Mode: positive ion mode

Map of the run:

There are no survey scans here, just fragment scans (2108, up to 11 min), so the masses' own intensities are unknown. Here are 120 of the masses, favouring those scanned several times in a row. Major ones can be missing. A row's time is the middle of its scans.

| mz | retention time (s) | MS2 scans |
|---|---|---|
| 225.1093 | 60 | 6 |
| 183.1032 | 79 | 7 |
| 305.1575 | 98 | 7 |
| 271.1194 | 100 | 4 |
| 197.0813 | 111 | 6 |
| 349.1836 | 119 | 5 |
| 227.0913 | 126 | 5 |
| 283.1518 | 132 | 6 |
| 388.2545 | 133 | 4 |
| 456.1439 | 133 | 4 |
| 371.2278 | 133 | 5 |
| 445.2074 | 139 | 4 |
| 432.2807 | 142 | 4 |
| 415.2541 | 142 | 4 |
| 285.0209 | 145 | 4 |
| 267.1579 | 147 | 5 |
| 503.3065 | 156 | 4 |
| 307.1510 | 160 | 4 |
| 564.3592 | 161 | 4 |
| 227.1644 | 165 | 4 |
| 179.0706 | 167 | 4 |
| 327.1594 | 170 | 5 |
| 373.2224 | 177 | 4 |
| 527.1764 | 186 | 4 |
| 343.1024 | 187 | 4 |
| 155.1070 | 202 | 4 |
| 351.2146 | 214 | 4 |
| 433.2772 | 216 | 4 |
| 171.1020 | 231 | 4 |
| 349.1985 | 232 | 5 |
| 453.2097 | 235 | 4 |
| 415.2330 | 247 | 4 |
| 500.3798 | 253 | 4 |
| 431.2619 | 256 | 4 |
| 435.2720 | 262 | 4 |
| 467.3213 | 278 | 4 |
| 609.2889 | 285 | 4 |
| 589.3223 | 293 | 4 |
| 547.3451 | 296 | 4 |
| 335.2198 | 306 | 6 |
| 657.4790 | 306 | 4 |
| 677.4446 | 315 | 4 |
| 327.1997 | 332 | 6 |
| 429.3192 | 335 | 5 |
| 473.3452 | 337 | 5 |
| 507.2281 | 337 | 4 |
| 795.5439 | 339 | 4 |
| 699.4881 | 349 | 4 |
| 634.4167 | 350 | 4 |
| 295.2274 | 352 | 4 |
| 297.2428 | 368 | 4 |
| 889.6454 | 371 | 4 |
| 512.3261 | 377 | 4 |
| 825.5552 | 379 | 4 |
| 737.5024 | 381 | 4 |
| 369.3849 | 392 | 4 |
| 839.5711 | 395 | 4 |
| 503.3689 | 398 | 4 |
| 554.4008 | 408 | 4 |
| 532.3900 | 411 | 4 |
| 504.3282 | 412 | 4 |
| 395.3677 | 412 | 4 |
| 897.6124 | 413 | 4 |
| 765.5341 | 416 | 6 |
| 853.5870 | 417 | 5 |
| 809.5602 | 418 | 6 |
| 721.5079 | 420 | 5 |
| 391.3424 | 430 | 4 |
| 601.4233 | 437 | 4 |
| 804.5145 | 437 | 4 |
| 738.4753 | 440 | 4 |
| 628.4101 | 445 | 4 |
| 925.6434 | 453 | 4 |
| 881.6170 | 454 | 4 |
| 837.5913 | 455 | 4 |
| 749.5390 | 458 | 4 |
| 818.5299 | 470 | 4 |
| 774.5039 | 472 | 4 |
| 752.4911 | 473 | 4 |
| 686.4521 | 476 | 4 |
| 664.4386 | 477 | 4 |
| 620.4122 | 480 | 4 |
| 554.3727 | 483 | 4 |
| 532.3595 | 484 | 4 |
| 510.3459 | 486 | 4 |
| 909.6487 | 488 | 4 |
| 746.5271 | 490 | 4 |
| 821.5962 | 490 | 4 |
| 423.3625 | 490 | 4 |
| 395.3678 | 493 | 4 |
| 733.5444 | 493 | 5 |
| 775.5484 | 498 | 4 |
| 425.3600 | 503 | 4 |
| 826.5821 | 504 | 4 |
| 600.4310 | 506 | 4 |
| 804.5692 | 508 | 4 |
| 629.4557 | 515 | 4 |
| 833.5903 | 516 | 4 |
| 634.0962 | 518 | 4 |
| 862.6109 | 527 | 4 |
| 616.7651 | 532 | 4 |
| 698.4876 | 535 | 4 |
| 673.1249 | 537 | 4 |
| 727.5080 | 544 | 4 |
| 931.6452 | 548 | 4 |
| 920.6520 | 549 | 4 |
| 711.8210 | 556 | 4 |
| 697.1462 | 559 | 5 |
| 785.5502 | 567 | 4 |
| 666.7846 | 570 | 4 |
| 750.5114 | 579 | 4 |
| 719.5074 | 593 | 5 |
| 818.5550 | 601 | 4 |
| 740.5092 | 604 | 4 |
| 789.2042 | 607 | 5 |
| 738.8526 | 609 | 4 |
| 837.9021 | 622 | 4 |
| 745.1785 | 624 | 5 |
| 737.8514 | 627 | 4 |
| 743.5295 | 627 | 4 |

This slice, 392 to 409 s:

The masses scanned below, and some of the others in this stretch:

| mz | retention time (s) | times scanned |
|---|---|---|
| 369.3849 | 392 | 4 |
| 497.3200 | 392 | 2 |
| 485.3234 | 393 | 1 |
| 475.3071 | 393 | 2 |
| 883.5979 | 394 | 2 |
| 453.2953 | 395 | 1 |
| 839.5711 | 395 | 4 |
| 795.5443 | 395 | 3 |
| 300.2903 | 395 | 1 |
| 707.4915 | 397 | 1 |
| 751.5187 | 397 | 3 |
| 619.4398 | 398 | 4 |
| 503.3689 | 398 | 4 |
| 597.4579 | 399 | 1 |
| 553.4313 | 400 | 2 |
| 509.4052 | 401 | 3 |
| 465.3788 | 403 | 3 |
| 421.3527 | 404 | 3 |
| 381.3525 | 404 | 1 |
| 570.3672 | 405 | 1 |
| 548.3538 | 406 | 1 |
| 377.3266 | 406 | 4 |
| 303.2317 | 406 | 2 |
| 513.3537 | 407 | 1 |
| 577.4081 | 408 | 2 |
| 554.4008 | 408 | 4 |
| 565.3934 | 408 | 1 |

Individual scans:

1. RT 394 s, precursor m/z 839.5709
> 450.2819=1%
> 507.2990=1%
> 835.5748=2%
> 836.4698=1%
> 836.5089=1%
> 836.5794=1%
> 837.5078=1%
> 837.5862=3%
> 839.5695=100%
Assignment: Best ion formula, uncertain: C41H84NaO15+. This ion alone may not settle the call.

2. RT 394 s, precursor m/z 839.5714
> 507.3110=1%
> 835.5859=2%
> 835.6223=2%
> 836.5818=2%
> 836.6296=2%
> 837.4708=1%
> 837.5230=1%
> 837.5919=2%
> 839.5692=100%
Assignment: Best ion formula, uncertain: C41H84NaO15+. This ion alone may not settle the call.

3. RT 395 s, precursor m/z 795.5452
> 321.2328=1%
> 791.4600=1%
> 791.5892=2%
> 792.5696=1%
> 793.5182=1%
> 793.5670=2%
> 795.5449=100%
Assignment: Best ion formula, uncertain: C39H80NaO14+. This ion alone may not settle the call.

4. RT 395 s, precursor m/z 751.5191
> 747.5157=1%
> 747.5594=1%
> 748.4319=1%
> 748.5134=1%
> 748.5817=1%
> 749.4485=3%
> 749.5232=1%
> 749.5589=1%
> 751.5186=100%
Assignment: Best ion formula, uncertain: C37H76NaO13+. This ion alone may not settle the call.

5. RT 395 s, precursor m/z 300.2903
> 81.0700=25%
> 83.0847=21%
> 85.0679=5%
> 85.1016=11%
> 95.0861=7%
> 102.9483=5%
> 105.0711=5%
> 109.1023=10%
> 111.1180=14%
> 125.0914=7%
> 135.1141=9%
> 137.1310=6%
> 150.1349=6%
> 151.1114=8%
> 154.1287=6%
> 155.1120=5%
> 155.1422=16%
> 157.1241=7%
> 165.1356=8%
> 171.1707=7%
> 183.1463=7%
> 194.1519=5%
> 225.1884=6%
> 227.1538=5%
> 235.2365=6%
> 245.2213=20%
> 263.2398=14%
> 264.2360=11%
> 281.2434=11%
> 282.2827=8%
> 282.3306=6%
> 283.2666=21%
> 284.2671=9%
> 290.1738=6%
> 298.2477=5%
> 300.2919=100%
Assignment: By mass alone: 85.1016 C6H13+, 83.0847 C6H11+, 81.0700 C6H9+.

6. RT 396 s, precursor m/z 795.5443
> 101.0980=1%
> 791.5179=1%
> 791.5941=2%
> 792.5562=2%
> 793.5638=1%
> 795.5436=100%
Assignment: Best ion formula, uncertain: C39H80NaO14+. This ion alone may not settle the call.

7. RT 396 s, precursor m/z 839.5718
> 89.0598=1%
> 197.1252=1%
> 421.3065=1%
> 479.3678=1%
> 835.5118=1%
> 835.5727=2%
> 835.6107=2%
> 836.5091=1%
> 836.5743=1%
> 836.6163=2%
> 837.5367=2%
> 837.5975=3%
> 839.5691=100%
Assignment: Best ion formula, uncertain: C41H84NaO15+. This ion alone may not settle the call.

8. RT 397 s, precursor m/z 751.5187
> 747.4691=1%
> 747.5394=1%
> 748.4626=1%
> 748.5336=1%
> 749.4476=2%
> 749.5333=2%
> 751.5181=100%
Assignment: Best ion formula, uncertain: C37H76NaO13+. This ion alone may not settle the call.

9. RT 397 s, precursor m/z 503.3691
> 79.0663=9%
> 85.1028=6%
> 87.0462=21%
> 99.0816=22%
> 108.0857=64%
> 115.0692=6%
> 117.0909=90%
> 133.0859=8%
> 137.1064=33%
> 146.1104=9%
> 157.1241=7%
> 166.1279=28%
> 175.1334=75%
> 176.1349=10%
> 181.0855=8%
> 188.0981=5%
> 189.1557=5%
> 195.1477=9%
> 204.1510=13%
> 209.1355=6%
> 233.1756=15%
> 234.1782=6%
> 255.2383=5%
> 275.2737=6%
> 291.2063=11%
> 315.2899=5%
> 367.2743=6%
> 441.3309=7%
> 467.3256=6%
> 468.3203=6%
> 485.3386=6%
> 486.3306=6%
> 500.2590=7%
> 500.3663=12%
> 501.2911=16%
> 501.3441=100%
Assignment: By mass alone: 137.1064 C8H13N2+, 133.0859 C6H13O3+, 117.0909 C6H13O2+.

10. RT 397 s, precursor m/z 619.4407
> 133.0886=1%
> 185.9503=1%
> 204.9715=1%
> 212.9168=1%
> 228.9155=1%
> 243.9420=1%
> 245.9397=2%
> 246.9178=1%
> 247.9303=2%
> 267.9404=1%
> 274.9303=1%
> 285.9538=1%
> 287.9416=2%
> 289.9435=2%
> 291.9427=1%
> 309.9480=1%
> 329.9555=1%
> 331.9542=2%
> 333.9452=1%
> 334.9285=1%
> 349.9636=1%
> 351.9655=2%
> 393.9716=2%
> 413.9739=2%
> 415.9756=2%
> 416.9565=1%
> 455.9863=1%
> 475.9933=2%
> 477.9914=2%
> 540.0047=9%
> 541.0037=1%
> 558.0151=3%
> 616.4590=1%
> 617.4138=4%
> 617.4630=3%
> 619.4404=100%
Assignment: Best ion formula, uncertain: C31H64NaO10+. This ion alone may not settle the call.

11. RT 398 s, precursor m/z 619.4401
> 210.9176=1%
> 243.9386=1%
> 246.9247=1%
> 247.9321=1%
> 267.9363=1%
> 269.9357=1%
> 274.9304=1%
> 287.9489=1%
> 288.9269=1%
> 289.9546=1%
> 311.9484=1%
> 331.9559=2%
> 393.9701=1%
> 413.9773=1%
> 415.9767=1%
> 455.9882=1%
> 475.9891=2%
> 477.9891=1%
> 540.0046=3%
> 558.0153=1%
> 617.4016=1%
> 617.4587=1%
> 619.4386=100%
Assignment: Ion formula C31H64NaO10+; adduct and structure open. This ion alone may not settle the call.

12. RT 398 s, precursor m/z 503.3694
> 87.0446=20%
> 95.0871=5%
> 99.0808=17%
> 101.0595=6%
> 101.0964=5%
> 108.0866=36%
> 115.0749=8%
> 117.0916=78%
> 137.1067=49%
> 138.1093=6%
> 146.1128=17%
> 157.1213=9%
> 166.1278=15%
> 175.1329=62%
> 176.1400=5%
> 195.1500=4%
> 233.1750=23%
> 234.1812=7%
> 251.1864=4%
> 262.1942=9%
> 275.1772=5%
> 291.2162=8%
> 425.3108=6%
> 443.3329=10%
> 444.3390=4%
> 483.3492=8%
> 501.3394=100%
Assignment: By mass alone: 137.1067 C8H13N2+, 101.0964 C6H13O+, 101.0595 C5H9O2+, 99.0808 C6H11O+, 87.0446 C4H7O2+.

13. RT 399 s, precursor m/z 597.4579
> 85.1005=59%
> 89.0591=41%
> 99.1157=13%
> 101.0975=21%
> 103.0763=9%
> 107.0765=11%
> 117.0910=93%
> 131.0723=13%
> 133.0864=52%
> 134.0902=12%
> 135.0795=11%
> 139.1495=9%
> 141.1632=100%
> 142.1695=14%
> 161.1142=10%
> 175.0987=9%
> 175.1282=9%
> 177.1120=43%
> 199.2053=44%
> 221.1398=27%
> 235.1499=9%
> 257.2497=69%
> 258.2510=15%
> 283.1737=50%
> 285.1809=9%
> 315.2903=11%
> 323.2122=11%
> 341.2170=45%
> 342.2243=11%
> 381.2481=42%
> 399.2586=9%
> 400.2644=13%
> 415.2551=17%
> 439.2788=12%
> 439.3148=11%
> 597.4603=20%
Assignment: Likely CCCCCCCCCCOCC(C)OCC(C)OCC(C)OCCOCCOCCOCCOCCOCCO or a close isomer (C31H64O10, [M+H]+). Likely class: Organooxygen compounds.
Fragment ions:
- 597.4603: C31H65O10+ (precursor)
- 399.2586: C18H39O9+
- 381.2481: C18H37O8+
- 341.2170: C15H33O8+
- 315.2903: C19H39O3+
- 283.1737: C12H27O7+
- 199.2053: C13H27O+
- 177.1120: C8H17O4+
- 141.1632: C10H21+
- 135.0795: C9H11O+
- 133.0864: C6H13O3+
- 117.0910: C6H13O2+
- 99.1157: C7H15+
- 89.0591: C4H9O2+
- 85.1005: C6H13+

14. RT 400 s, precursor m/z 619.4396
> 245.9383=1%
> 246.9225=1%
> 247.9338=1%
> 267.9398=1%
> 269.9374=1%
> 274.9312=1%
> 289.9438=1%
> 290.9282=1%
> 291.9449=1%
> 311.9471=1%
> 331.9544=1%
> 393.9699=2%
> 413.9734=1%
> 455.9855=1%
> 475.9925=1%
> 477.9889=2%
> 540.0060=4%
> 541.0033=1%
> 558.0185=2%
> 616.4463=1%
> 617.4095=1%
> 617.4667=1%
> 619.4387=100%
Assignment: Appears at about the same time as scan 13, and the two masses fit one molecule, C31H64O10, as [M+H]+ there and [M+Na]+ here. So this ion is probably C31H64NaO10+.

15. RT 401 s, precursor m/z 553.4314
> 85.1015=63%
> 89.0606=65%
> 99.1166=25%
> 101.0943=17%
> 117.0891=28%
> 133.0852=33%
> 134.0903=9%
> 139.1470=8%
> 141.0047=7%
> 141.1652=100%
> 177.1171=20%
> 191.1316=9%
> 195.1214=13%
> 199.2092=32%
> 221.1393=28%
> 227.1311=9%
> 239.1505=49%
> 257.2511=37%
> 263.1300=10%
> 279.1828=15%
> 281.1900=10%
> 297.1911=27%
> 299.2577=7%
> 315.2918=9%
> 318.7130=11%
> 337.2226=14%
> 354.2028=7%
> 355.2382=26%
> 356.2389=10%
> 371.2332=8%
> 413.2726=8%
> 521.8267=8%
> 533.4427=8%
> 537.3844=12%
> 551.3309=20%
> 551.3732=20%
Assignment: Best ion formula, uncertain: C29H61O9+. A better scan would help confirm this.

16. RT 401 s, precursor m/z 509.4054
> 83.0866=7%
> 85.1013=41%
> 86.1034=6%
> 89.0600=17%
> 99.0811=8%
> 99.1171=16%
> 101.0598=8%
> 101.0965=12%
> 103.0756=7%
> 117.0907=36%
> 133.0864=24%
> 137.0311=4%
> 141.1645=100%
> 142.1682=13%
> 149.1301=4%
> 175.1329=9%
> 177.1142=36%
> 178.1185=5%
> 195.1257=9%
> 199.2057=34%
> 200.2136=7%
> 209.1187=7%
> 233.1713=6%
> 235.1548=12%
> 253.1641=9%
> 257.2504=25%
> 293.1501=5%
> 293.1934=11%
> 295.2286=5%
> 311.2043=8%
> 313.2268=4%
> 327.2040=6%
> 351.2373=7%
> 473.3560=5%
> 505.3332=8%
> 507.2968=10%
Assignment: Likely formula C27H56O8 ([M+H]+, ion C27H57O8+).

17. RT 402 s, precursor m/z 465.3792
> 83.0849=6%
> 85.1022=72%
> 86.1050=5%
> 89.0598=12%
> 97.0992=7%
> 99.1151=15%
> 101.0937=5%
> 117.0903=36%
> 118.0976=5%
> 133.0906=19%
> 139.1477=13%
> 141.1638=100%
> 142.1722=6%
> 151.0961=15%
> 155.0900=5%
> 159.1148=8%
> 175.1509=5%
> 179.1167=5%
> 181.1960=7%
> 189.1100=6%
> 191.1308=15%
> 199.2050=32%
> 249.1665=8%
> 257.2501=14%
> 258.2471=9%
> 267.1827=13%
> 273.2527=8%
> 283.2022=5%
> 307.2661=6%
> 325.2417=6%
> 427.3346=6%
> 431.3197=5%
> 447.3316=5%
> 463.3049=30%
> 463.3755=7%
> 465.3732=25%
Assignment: Likely formula C25H52O7 ([M+H]+, ion C25H53O7+). A better scan would help confirm this.
Fragment ions:
- 465.3732: C25H53O7+ (precursor)
- 199.2050: C13H27O+
- 151.0961: C6H15O4+
- 141.1638: C10H21+
- 139.1477: C10H19+
- 117.0903: C6H13O2+
- 83.0849: C6H11+
Possible structures for C25H52O7 [M+H]+ (probability):
- CCCCCCCCCCCCCOCCOCCOCCOCCOCCOCCO: 31%
- CCCCCCC(CCCCC)COCCOCCOCCOCCOCCOCCO: 3%
- CCCCCCCC(CCCCC)OCCOCCOCCOCCOCCOCCO: 3%
- not listed: 63%

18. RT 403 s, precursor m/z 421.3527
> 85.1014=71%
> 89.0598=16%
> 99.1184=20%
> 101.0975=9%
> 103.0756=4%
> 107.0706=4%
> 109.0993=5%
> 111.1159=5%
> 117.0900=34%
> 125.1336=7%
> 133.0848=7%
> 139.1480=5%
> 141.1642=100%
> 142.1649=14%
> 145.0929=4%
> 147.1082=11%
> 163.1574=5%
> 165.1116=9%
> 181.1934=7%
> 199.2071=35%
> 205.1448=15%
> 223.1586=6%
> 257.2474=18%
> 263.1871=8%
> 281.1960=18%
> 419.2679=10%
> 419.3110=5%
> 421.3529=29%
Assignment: Likely formula C23H48O6 ([M+H]+, ion C23H49O6+). A better scan would help confirm this.
Fragment ions:
- 421.3529: C23H49O6+ (precursor)
- 281.1960: C13H29O6+
- 257.2474: C16H33O2+
- 165.1116: C7H17O4+
- 141.1642: C10H21+
- 139.1480: C10H19+
- 117.0900: C6H13O2+
- 111.1159: C8H15+
- 107.0706: C4H11O3+
- 103.0756: C5H11O2+
- 85.1014: C6H13+

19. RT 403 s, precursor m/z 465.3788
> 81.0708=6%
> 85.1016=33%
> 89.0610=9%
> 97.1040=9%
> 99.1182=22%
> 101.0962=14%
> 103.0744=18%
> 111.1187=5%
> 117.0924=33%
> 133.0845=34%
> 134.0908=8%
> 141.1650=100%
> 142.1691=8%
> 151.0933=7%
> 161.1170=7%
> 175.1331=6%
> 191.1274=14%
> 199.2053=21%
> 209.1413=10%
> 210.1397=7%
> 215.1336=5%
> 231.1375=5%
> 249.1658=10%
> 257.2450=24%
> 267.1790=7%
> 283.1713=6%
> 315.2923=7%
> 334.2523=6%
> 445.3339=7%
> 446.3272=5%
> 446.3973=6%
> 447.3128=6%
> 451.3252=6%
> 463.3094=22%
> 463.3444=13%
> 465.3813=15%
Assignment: Best ion formula, uncertain: C25H53O7+. A better scan would help confirm this.

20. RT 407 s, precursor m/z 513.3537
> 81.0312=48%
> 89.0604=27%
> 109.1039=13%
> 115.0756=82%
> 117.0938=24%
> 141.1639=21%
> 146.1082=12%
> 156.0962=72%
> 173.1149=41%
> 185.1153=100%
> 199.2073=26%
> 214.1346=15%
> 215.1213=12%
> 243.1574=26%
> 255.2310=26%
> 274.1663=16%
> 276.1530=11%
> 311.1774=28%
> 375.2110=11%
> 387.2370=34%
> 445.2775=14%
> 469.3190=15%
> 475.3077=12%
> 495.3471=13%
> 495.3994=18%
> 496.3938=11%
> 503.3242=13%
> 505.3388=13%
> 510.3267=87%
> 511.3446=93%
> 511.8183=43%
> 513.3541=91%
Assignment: Best ion formula, uncertain: C30H50NaO5+. A better scan would help confirm this.

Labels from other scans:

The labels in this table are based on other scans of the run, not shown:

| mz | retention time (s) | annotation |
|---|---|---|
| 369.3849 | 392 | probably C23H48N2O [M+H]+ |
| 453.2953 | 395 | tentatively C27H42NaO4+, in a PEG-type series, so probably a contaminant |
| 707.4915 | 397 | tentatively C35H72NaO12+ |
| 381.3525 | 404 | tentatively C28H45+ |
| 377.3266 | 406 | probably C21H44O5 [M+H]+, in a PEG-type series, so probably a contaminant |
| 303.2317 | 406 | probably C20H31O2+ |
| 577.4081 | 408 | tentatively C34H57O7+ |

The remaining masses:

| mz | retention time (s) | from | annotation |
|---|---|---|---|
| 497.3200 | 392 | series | probably a PEG-type polymer or detergent, one of a series 44.026 Da apart in neutral mass |
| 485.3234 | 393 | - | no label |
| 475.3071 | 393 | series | probably a PEG-type polymer or detergent, one of a series 44.026 Da apart in neutral mass |
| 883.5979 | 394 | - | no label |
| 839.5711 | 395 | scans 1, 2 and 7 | tentatively C41H84NaO15+ |
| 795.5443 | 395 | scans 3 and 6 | tentatively C39H80NaO14+ |
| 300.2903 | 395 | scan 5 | no label |
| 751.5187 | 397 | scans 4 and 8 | tentatively C37H76NaO13+ |
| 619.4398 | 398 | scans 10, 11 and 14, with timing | probably [M+Na]+ of the molecule that gives 597.4579 (C31H64O10), usually a lab contaminant |
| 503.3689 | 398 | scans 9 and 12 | no label |
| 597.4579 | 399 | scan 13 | likely CCCCCCCCCCOCC(C)OCC(C)OCC(C)OCCOCCOCCOCCOCCOCCO or an isomer, C31H64O10 [M+H]+, usually a lab contaminant |
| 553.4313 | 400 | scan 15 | tentatively C29H61O9+, in a PEG-type series, so probably a contaminant |
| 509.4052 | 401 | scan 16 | probably C27H56O8 [M+H]+, in a PEG-type series, so probably a contaminant |
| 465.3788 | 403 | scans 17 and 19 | probably C25H52O7 [M+H]+, in a PEG-type series, so probably a contaminant |
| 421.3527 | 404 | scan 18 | probably C23H48O6 [M+H]+, in a PEG-type series, so probably a contaminant |
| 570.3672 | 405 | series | probably a PEG-type polymer or detergent, one of a series 44.026 Da apart in neutral mass |
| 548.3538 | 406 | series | probably a PEG-type polymer or detergent, one of a series 44.026 Da apart in neutral mass |
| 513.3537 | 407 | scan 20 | tentatively C30H50NaO5+ |
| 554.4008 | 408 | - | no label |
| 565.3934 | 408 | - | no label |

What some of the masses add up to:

- At 399 s, 2 masses probably come from one molecule, likely CCCCCCCCCCOCC(C)OCC(C)OCC(C)OCCOCCOCCOCCOCCOCCO or an isomer (C31H64O10), usually a lab contaminant: 597.4579 [M+H]+ and 619.4398 [M+Na]+.